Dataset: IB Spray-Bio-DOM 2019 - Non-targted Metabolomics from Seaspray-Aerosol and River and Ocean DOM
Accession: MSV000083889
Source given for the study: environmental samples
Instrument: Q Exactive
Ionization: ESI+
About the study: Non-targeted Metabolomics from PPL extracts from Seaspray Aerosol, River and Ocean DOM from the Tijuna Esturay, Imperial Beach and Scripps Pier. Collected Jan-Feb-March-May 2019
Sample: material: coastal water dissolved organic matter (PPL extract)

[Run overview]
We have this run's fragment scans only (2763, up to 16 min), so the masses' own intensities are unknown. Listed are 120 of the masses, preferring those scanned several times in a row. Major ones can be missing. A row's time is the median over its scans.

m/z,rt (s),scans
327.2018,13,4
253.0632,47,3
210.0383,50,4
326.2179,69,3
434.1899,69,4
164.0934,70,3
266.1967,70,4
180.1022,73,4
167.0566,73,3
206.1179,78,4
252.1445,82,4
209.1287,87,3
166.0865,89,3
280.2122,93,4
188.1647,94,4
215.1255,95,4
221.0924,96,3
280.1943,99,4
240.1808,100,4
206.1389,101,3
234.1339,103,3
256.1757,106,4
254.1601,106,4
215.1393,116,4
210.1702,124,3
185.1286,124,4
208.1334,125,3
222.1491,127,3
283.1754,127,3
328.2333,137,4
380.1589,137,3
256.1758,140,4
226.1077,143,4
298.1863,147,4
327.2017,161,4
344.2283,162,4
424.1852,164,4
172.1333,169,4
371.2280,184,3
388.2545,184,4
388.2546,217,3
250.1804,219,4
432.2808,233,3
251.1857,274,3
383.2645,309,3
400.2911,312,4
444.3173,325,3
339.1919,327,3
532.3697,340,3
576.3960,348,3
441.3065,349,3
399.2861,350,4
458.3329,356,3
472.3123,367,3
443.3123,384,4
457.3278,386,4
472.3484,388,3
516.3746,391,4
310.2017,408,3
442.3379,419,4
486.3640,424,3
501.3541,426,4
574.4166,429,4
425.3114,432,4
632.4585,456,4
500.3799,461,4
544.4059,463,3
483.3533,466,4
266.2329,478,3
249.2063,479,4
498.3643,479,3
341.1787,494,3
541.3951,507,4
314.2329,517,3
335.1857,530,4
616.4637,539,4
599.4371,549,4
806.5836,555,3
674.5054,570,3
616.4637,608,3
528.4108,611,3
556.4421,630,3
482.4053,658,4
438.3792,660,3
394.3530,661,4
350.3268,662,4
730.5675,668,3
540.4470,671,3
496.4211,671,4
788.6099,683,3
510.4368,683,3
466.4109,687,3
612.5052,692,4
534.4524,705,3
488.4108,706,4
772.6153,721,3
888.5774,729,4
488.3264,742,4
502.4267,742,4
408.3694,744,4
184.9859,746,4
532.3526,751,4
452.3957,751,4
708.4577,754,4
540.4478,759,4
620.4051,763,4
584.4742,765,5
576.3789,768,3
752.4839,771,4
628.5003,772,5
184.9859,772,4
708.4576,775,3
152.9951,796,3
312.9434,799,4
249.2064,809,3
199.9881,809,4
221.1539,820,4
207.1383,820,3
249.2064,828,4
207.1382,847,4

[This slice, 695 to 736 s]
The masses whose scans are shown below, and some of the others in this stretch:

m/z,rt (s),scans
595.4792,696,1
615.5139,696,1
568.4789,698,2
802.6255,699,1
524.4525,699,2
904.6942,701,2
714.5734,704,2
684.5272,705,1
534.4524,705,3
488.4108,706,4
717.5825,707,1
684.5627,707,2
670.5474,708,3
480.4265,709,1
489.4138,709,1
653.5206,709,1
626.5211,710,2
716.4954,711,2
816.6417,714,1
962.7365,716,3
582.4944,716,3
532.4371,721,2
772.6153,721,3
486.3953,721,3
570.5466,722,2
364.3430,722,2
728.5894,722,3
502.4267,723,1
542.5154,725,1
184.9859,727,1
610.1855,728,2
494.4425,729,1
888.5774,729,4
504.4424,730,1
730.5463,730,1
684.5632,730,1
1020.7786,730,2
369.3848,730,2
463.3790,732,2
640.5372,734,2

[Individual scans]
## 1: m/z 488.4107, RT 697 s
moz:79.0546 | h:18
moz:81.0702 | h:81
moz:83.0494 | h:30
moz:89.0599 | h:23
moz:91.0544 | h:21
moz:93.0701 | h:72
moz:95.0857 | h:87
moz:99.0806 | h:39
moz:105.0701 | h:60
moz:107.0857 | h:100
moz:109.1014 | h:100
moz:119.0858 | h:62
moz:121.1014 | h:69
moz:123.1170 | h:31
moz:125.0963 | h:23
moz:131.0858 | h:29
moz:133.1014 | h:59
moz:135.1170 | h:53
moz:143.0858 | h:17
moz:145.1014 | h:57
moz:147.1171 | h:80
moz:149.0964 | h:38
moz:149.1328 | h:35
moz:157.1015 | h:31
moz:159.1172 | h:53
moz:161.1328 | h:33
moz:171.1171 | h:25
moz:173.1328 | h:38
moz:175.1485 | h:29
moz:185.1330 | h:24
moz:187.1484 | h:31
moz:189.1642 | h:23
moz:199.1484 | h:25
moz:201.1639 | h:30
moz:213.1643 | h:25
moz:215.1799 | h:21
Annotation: The ion is C31H54NO3+.
Peak assignments: 215.1799 = C16H23+ | 213.1643 = C16H21+ | 201.1639 = C15H21+ | 199.1484 = C15H19+ | 189.1642 = C14H21+ | 187.1484 = C14H19+ | 185.1330 = C14H17+ | 175.1485 = C13H19+ | 173.1328 = C13H17+ | 171.1171 = C13H15+ | 161.1328 = C12H17+ | 159.1172 = C12H15+ | 157.1015 = C12H13+ | 149.1328 = C11H17+ | 149.0964 = C10H13O+ | 147.1171 = C11H15+ | 145.1014 = C11H13+ | 143.0858 = C11H11+ | 135.1170 = C10H15+ | 131.0858 = C10H11+ | 125.0963 = C8H13O+ | 123.1170 = C9H15+ | 121.1014 = C9H13+ | 119.0858 = C9H11+ | 109.1014 = C8H13+ | 107.0857 = C8H11+ | 105.0701 = C8H9+ | 99.0806 = C6H11O+ | 95.0857 = C7H11+ | 93.0701 = C7H9+ | 91.0544 = C7H7+ | 83.0494 = C5H7O+ | 81.0702 = C6H9+ | 79.0546 = C6H7+

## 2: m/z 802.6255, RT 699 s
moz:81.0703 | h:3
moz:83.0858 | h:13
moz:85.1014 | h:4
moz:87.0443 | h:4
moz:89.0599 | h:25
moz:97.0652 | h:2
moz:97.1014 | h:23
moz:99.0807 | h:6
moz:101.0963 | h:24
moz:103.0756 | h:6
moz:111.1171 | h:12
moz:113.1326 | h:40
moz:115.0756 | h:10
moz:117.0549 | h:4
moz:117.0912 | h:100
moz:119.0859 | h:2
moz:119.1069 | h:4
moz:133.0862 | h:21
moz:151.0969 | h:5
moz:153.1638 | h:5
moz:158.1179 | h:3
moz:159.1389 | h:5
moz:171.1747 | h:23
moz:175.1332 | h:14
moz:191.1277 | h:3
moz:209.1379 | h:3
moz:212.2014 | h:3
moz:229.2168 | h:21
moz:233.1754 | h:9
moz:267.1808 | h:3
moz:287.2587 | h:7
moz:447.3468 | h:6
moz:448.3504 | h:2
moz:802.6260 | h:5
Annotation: C41H88NO13+; most likely C41H84O13 as [M+NH4]+. No structure assigned.
Peak assignments: 802.6260 = C41H88NO13+ (precursor) | 287.2587 = C17H35O3+ | 233.1754 = C12H25O4+ | 229.2168 = C14H29O2+ | 175.1332 = C9H19O3+ | 171.1747 = C11H23O+ | 159.1389 = C9H19O2+ | 153.1638 = C11H21+ | 151.0969 = C6H15O4+ | 117.0912 = C6H13O2+ | 115.0756 = C6H11O2+ | 113.1326 = C8H17+ | 111.1171 = C8H15+ | 103.0756 = C5H11O2+ | 101.0963 = C6H13O+ | 99.0807 = C6H11O+ | 97.1014 = C7H13+ | 89.0599 = C4H9O2+ | 85.1014 = C6H13+ | 83.0858 = C6H11+
Structure candidates for C41H84O13 [M+NH4]+, most likely first: CCCCCCCCOCC(C)OCC(C)OCC(C)OCC(C)OCC(C)OCC(C)OCC(C)OCC(C)OCC(C)OCCOCCOCCO (in silico) 0.10 | other 0.90

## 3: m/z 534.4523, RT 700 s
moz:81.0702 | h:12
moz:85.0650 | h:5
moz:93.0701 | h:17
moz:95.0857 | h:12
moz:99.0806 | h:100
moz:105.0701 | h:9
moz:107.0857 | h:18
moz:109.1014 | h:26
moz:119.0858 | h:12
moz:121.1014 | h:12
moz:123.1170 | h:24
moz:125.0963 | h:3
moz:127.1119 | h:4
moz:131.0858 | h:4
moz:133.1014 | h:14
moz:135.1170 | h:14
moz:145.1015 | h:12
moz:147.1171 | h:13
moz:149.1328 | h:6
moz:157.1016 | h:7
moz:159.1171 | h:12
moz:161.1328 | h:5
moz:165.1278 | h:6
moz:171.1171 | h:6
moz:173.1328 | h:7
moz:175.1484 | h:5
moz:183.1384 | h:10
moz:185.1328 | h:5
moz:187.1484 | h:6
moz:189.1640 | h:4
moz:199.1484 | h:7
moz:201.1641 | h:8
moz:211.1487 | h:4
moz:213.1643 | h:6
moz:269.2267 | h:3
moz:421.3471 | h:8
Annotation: Ion formula probably C33H60NO4+.
Peak assignments: 421.3471 = C30H45O+ | 213.1643 = C16H21+ | 211.1487 = C16H19+ | 201.1641 = C15H21+ | 199.1484 = C15H19+ | 189.1640 = C14H21+ | 187.1484 = C14H19+ | 185.1328 = C14H17+ | 183.1384 = C11H19O2+ | 175.1484 = C13H19+ | 173.1328 = C13H17+ | 171.1171 = C13H15+ | 165.1278 = C11H17O+ | 161.1328 = C12H17+ | 159.1171 = C12H15+ | 157.1016 = C12H13+ | 149.1328 = C11H17+ | 147.1171 = C11H15+ | 145.1015 = C11H13+ | 135.1170 = C10H15+ | 131.0858 = C10H11+ | 123.1170 = C9H15+ | 121.1014 = C9H13+ | 119.0858 = C9H11+ | 109.1014 = C8H13+ | 107.0857 = C8H11+ | 105.0701 = C8H9+ | 99.0806 = C6H11O+ | 95.0857 = C7H11+ | 93.0701 = C7H9+ | 85.0650 = C5H9O+ | 81.0702 = C6H9+

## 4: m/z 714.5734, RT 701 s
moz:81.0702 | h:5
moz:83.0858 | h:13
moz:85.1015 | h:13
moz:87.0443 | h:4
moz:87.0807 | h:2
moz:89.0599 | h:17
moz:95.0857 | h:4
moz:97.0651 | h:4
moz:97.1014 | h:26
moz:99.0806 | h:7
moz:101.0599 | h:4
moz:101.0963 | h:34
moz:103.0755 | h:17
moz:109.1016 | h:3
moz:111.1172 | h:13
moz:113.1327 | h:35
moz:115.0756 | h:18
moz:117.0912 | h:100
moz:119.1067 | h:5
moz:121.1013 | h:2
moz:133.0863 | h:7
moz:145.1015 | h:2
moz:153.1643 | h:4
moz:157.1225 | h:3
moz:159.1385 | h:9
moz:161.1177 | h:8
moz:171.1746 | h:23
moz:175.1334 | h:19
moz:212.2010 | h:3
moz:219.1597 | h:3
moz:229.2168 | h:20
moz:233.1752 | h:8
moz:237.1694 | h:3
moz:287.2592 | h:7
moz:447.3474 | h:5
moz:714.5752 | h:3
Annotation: C37H80NO11+; most likely C37H76O11 as [M+NH4]+. No structure assigned. Class: Organooxygen compounds.
Peak assignments: 714.5752 = C37H80NO11+ (precursor) | 287.2592 = C17H35O3+ | 233.1752 = C12H25O4+ | 229.2168 = C14H29O2+ | 175.1334 = C9H19O3+ | 171.1746 = C11H23O+ | 161.1177 = C8H17O3+ | 159.1385 = C9H19O2+ | 119.1067 = C6H15O2+ | 117.0912 = C6H13O2+ | 115.0756 = C6H11O2+ | 113.1327 = C8H17+ | 111.1172 = C8H15+ | 103.0755 = C5H11O2+ | 101.0963 = C6H13O+ | 101.0599 = C5H9O2+ | 99.0806 = C6H11O+ | 97.1014 = C7H13+ | 87.0443 = C4H7O2+ | 85.1015 = C6H13+ | 83.0858 = C6H11+ | 81.0702 = C6H9+

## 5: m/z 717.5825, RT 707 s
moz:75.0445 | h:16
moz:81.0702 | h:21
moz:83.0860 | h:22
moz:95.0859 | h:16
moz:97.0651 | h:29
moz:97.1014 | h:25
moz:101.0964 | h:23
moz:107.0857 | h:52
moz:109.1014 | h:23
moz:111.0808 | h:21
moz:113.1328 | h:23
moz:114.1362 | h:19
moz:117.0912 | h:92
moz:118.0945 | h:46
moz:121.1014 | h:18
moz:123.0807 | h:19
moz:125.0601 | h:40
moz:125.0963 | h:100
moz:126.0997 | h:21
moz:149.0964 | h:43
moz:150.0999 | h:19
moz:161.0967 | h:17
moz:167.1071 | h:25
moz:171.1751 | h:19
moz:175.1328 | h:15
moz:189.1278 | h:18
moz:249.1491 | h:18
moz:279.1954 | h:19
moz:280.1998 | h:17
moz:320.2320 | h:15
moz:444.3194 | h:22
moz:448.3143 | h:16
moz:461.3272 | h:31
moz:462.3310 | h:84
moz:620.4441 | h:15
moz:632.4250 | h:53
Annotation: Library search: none. No formula scored well. Small ions: 167.1071 C10H15O2+, 149.0964 C10H13O+, 125.0963 C8H13O+, 125.0601 C7H9O2+, 123.0807 C8H11O+, 121.1014 C9H13+, 117.0912 C6H13O2+, 113.1328 C8H17+, 111.0808 C7H11O+, 109.1014 C8H13+, 107.0857 C8H11+, 101.0964 C6H13O+, 97.1014 C7H13+, 97.0651 C6H9O+, 95.0859 C7H11+, 83.0860 C6H11+, 81.0702 C6H9+, 75.0445 C3H7O2+.

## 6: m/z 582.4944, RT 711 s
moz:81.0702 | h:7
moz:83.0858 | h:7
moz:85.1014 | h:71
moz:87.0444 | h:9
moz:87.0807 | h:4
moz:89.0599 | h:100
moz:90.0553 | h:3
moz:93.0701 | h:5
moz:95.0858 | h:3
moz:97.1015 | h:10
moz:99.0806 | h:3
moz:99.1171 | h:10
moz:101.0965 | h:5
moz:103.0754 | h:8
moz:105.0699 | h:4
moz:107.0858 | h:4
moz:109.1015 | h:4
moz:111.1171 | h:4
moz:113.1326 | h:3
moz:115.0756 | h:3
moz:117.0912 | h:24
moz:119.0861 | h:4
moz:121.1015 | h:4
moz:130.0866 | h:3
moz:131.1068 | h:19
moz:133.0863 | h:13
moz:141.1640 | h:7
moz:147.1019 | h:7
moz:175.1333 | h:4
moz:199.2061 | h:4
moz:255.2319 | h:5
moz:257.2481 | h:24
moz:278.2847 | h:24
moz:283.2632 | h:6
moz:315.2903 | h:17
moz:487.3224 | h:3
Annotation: The ion is C31H68NO8+.
Peak assignments: 315.2903 = C19H39O3+ | 283.2632 = C18H35O2+ | 278.2847 = C19H36N+ | 257.2481 = C16H33O2+ | 255.2319 = C16H31O2+ | 175.1333 = C9H19O3+ | 147.1019 = C7H15O3+ | 141.1640 = C10H21+ | 131.1068 = C7H15O2+ | 121.1015 = C9H13+ | 119.0861 = C9H11+ | 117.0912 = C6H13O2+ | 111.1171 = C8H15+ | 109.1015 = C8H13+ | 107.0858 = C8H11+ | 103.0754 = C5H11O2+ | 101.0965 = C6H13O+ | 99.1171 = C7H15+ | 97.1015 = C7H13+ | 93.0701 = C7H9+ | 87.0444 = C4H7O2+ | 85.1014 = C6H13+ | 83.0858 = C6H11+ | 81.0702 = C6H9+

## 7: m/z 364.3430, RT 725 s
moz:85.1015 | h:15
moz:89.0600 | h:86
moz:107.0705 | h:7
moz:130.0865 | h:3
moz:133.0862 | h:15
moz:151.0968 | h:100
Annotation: [M+NH4]+ of C20H42O4; a weak lead is 2-[2-(2-tetradecoxyethoxy)ethoxy]ethanol, CCCCCCCCCCCCCCOCCOCCOCCO or something close to it.
Peak assignments: 151.0968 = C6H15O4+ | 107.0705 = C4H11O3+ | 85.1015 = C6H13+
Structure candidates for C20H42O4 [M+NH4]+, most likely first: 2-[2-(2-tetradecoxyethoxy)ethoxy]ethanol, CCCCCCCCCCCCCCOCCOCCOCCO 0.36 | other 0.64

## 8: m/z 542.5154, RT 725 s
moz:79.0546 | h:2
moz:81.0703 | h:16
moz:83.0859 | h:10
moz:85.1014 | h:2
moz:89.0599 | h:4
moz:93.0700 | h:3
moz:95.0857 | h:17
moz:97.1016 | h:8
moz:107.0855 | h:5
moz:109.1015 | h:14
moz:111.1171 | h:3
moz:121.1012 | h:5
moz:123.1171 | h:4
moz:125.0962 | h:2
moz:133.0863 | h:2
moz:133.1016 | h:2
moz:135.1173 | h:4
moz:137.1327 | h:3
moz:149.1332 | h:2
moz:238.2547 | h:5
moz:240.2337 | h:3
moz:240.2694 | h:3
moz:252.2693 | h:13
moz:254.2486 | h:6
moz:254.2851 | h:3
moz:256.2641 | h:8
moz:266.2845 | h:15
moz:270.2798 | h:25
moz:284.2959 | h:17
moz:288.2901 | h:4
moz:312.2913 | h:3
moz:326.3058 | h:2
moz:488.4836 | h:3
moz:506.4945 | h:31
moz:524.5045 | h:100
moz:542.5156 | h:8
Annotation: C33H68NO4+; most likely C33H67NO4 as [M+H]+. No structure assigned. Class: Sphingolipids.
Peak assignments: 542.5156 = C33H68NO4+ (precursor) | 524.5045 = C33H66NO3+ loss of H2O | 506.4945 = C33H64NO2+ loss of 2 H2O | 284.2959 = C18H38NO+ | 270.2798 = C17H36NO+ | 266.2845 = C18H36N+ | 256.2641 = C16H34NO+ | 254.2486 = C16H32NO+ | 252.2693 = C17H34N+ | 135.1173 = C10H15+ | 123.1171 = C9H15+ | 121.1012 = C9H13+ | 109.1015 = C8H13+ | 107.0855 = C8H11+ | 97.1016 = C7H13+ | 95.0857 = C7H11+ | 83.0859 = C6H11+ | 81.0703 = C6H9+

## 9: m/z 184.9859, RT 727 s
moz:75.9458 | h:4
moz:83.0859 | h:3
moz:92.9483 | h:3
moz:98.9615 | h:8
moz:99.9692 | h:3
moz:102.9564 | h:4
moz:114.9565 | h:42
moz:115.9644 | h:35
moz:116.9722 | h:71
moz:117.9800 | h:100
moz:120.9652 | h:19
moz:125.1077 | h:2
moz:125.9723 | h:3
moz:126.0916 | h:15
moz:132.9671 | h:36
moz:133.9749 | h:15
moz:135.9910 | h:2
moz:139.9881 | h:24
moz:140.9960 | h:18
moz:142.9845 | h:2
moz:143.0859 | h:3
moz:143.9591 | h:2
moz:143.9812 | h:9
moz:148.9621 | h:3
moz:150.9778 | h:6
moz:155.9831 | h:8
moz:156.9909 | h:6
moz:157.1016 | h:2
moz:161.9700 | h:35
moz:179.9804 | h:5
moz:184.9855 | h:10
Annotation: Likely inorganic or metal-containing ion.

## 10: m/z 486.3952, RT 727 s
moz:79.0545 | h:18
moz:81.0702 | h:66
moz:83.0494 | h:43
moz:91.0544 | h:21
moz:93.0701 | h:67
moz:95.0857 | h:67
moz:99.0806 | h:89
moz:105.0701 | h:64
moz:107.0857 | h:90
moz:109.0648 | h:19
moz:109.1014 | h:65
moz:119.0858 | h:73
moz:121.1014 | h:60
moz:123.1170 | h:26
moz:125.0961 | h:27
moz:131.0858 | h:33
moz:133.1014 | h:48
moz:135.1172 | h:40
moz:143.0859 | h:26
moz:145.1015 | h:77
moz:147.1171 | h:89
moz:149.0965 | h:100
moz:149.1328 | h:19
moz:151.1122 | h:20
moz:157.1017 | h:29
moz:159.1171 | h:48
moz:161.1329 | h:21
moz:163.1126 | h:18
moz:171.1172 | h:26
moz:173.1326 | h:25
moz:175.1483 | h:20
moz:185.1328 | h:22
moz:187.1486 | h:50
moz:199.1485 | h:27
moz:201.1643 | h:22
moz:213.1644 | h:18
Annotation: The ion is C31H52NO3+. Class: Prenol lipids.
Peak assignments: 213.1644 = C16H21+ | 201.1643 = C15H21+ | 199.1485 = C15H19+ | 187.1486 = C14H19+ | 185.1328 = C14H17+ | 175.1483 = C13H19+ | 173.1326 = C13H17+ | 171.1172 = C13H15+ | 163.1126 = C11H15O+ | 161.1329 = C12H17+ | 159.1171 = C12H15+ | 157.1017 = C12H13+ | 151.1122 = C10H15O+ | 149.1328 = C11H17+ | 149.0965 = C10H13O+ | 147.1171 = C11H15+ | 145.1015 = C11H13+ | 143.0859 = C11H11+ | 135.1172 = C10H15+ | 131.0858 = C10H11+ | 125.0961 = C8H13O+ | 123.1170 = C9H15+ | 121.1014 = C9H13+ | 119.0858 = C9H11+ | 109.1014 = C8H13+ | 109.0648 = C7H9O+ | 107.0857 = C8H11+ | 105.0701 = C8H9+ | 99.0806 = C6H11O+ | 95.0857 = C7H11+ | 93.0701 = C7H9+ | 91.0544 = C7H7+ | 83.0494 = C5H7O+ | 81.0702 = C6H9+ | 79.0545 = C6H7+

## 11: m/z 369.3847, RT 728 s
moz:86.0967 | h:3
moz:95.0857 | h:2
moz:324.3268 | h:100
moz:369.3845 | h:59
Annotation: [M+H]+ of C23H48N2O; probably Stearamidopropyl dimethylamine, CCCCCCCCCCCCCCCCCC(=O)NCCCN(C)C or a near isomer.
Peak assignments: 369.3845 = C23H49N2O+ (precursor) | 324.3268 = C21H42NO+ loss of C2H7N

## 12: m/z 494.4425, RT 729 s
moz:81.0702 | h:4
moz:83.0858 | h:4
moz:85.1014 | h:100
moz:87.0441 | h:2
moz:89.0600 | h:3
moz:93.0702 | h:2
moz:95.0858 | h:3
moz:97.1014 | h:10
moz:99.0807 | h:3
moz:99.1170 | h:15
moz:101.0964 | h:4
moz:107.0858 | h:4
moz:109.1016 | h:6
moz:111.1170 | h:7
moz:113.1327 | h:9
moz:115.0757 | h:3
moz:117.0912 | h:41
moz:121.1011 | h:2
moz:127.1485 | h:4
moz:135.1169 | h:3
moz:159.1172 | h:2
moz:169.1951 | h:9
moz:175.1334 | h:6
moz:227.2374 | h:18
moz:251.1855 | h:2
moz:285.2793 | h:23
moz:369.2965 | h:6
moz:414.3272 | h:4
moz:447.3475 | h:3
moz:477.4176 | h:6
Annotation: C27H60NO6+; most likely C27H56O6 as [M+NH4]+. No structure assigned.
Peak assignments: 227.2374 = C15H31O+ | 175.1334 = C9H19O3+ | 169.1951 = C12H25+ | 127.1485 = C9H19+ | 117.0912 = C6H13O2+ | 113.1327 = C8H17+ | 111.1170 = C8H15+ | 109.1016 = C8H13+ | 101.0964 = C6H13O+ | 99.1170 = C7H15+ | 97.1014 = C7H13+ | 85.1014 = C6H13+ | 81.0702 = C6H9+
Structure candidates for C27H56O6 [M+NH4]+, most likely first: CCCCCCCCCCCCOCC(C)OCC(C)OCC(C)OCC(C)OCC(C)O (in silico) 0.20 | CCCCCCCCCCCCOC(C)COC(C)COC(C)COC(C)COC(C)CO 0.07 | other 0.73

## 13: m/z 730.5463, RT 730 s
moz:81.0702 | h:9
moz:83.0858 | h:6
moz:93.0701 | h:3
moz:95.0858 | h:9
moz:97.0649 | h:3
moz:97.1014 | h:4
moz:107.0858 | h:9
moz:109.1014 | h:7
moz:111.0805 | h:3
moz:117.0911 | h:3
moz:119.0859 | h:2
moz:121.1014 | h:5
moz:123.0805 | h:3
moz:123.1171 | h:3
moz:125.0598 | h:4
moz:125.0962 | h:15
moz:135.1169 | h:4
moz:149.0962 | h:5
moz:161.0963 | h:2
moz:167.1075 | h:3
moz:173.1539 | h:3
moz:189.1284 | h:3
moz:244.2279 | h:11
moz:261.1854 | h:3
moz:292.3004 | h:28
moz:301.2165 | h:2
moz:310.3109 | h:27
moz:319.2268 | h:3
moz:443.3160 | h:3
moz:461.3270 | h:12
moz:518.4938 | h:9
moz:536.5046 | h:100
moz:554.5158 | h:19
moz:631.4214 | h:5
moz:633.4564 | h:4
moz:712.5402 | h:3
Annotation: C40H76NO10+; most likely C40H75NO10 as [M+H]+. No structure assigned. Class: Sphingolipids.
Peak assignments: 554.5158 = C34H68NO4+ | 536.5046 = C34H66NO3+ | 518.4938 = C34H64NO2+ | 310.3109 = C20H40NO+ | 292.3004 = C20H38N+ | 244.2279 = C14H30NO2+ | 149.0962 = C10H13O+ | 125.0962 = C8H13O+ | 125.0598 = C7H9O2+ | 121.1014 = C9H13+ | 109.1014 = C8H13+ | 107.0858 = C8H11+ | 97.1014 = C7H13+ | 95.0858 = C7H11+ | 83.0858 = C6H11+ | 81.0702 = C6H9+
Structure candidates for C40H75NO10 [M+H]+, most likely first: CCCCCCC=CCCCCCCCCCC(O)C(COC1OC(C(=O)O)C(O)C(O)C1O)NC(=O)C(O)CCCCCCCCCCCC 0.45 | other 0.55

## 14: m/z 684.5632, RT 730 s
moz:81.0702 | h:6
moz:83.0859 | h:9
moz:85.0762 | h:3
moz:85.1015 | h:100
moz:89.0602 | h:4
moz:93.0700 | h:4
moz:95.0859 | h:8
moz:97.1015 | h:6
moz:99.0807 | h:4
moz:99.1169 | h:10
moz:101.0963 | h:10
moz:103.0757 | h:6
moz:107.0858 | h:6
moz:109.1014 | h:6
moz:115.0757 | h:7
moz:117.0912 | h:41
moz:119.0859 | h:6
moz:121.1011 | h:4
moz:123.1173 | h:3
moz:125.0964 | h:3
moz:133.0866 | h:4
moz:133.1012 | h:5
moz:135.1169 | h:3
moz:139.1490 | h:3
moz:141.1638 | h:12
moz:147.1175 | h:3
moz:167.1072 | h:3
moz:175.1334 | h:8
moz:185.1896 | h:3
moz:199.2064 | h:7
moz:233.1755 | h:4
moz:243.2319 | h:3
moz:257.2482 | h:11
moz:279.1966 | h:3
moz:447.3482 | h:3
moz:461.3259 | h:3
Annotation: Ion formula probably C36H78NO10+. This spectrum alone may not be enough to confirm it.
Peak assignments: 257.2482 = C16H33O2+ | 199.2064 = C13H27O+ | 175.1334 = C9H19O3+ | 141.1638 = C10H21+ | 121.1011 = C9H13+ | 119.0859 = C9H11+ | 117.0912 = C6H13O2+ | 115.0757 = C6H11O2+ | 109.1014 = C8H13+ | 107.0858 = C8H11+ | 103.0757 = C5H11O2+ | 101.0963 = C6H13O+ | 99.1169 = C7H15+ | 97.1015 = C7H13+ | 95.0859 = C7H11+ | 85.1015 = C6H13+ | 83.0859 = C6H11+ | 81.0702 = C6H9+
Structure candidates for C36H74O10 [M+NH4]+, most likely first: CCCCCCCCCCCCCCCCCCOCCOCCOCCOCCOCCOCCOCCOCCOCCO 0.19 | CCCCCCCCCCCCCCCCOCC(C)OCC(C)OCCOCCOCCOCCOCCOCCOCCO 0.08 | other 0.73

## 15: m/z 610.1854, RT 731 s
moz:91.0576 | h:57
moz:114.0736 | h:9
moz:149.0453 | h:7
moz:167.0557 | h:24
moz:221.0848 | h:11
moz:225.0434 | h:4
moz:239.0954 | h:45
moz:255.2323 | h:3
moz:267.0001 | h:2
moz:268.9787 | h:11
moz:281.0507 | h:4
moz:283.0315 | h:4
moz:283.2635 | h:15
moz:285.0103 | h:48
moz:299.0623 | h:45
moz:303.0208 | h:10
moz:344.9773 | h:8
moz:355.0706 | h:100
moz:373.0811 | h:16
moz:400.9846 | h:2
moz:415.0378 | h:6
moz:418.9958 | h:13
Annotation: Likely siloxane background ion.

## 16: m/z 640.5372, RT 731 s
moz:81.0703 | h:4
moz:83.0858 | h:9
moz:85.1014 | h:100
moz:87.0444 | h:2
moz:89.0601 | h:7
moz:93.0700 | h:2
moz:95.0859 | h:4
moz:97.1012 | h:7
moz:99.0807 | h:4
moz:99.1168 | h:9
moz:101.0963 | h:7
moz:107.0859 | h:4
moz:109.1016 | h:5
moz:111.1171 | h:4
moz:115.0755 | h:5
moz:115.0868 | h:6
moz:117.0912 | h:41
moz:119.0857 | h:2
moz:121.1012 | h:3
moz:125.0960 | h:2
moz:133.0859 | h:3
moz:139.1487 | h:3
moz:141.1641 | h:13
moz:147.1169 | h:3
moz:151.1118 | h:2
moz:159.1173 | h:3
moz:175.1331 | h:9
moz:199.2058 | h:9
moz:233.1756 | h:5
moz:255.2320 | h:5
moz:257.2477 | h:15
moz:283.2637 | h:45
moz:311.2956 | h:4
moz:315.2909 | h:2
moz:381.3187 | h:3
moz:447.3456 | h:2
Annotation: C34H74NO9+; most likely C34H70O9 as [M+NH4]+. No structure assigned.
Peak assignments: 311.2956 = C20H39O2+ | 283.2637 = C18H35O2+ | 257.2477 = C16H33O2+ | 255.2320 = C16H31O2+ | 233.1756 = C12H25O4+ | 199.2058 = C13H27O+ | 175.1331 = C9H19O3+ | 141.1641 = C10H21+ | 117.0912 = C6H13O2+ | 115.0755 = C6H11O2+ | 111.1171 = C8H15+ | 109.1016 = C8H13+ | 107.0859 = C8H11+ | 101.0963 = C6H13O+ | 99.1168 = C7H15+ | 99.0807 = C6H11O+ | 97.1012 = C7H13+ | 85.1014 = C6H13+ | 83.0858 = C6H11+
Structure candidates for C34H70O9 [M+NH4]+, most likely first: CCCCCCCCCCOCC(C)OCC(C)OCC(C)OCC(C)OCC(C)OCC(C)OCC(C)OCC(C)O (in silico) 0.15 | CCCCCCCCCCCCOCC(C)OCC(C)OCC(C)OCC(C)OCC(C)OCC(C)OCCOCCO 0.04 | other 0.81

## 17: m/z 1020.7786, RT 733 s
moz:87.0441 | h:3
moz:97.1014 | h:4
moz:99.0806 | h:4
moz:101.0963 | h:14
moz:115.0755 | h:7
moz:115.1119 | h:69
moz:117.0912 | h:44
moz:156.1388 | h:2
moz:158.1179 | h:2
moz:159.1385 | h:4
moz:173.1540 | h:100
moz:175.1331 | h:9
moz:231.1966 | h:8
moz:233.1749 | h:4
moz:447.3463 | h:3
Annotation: Ion formula probably C52H110NO17+.
Peak assignments: 233.1749 = C12H25O4+ | 231.1966 = C13H27O3+ | 175.1331 = C9H19O3+ | 173.1540 = C10H21O2+ | 117.0912 = C6H13O2+ | 115.1119 = C7H15O+ | 115.0755 = C6H11O2+ | 101.0963 = C6H13O+ | 99.0806 = C6H11O+
Structure candidates for C52H106O17 [M+NH4]+, most likely first: CCCCOCC(C)OCC(C)OCC(C)OCC(C)OCC(C)OCC(C)OCC(C)OCC(C)OCC(C)OCC(C)OCC(C)OCC(C)OCC(C)OCC(C)OCC(C)OCC(C)O 0.31 | other 0.69

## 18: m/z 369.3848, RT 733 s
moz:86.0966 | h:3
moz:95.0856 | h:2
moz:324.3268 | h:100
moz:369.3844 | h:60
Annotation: [M+H]+ of C23H48N2O; probably Stearamidopropyl dimethylamine, CCCCCCCCCCCCCCCCCC(=O)NCCCN(C)C or a near isomer.
Peak assignments: 369.3844 = C23H49N2O+ (precursor) | 324.3268 = C21H42NO+ loss of C2H7N

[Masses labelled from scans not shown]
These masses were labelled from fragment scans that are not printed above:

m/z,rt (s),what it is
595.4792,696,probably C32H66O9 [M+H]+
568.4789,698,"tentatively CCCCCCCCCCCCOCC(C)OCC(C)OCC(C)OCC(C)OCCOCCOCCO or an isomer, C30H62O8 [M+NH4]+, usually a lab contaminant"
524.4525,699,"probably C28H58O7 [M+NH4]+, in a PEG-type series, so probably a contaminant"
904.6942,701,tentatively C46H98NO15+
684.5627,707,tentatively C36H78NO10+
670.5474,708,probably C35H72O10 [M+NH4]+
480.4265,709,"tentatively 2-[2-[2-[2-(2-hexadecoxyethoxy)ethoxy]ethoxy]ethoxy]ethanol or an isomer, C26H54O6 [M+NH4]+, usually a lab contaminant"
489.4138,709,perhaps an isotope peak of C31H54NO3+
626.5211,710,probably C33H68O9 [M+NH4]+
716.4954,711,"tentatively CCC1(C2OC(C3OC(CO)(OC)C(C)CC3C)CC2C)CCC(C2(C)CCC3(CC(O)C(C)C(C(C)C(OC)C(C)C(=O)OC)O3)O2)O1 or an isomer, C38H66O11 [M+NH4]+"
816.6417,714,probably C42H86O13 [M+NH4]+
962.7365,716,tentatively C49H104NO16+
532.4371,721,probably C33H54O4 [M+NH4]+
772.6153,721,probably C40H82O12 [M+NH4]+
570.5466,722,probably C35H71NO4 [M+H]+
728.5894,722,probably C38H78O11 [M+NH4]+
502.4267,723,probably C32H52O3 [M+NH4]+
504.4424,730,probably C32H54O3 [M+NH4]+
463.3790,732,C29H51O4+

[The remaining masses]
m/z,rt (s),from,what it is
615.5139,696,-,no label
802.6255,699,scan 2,probably C41H84O13 [M+NH4]+
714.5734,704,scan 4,probably C37H76O11 [M+NH4]+
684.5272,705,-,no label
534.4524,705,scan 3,tentatively C33H60NO4+
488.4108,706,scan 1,C31H54NO3+
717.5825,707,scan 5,no label
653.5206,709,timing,probably [M+H]+ of the molecule that gives 670.5474 (C35H72O10)
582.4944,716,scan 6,C31H68NO8+
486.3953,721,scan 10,C31H52NO3+
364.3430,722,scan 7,"tentatively 2-[2-(2-tetradecoxyethoxy)ethoxy]ethanol or an isomer, C20H42O4 [M+NH4]+, usually a lab contaminant"
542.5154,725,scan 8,probably C33H67NO4 [M+H]+
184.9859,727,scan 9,probably an inorganic or metal-containing ion
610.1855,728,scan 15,probably a siloxane background ion
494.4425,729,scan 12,probably C27H56O6 [M+NH4]+
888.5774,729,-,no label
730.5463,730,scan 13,probably C40H75NO10 [M+H]+
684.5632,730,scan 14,tentatively C36H78NO10+
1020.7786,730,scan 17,tentatively C52H110NO17+
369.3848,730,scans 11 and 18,"likely Stearamidopropyl dimethylamine or an isomer, C23H48N2O [M+H]+, usually a lab contaminant"
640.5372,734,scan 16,probably C34H70O9 [M+NH4]+

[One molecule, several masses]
- At 708 s, 2 masses probably come from one molecule, C35H72O10: 670.5474 [M+NH4]+ and 653.5206 [M+H]+.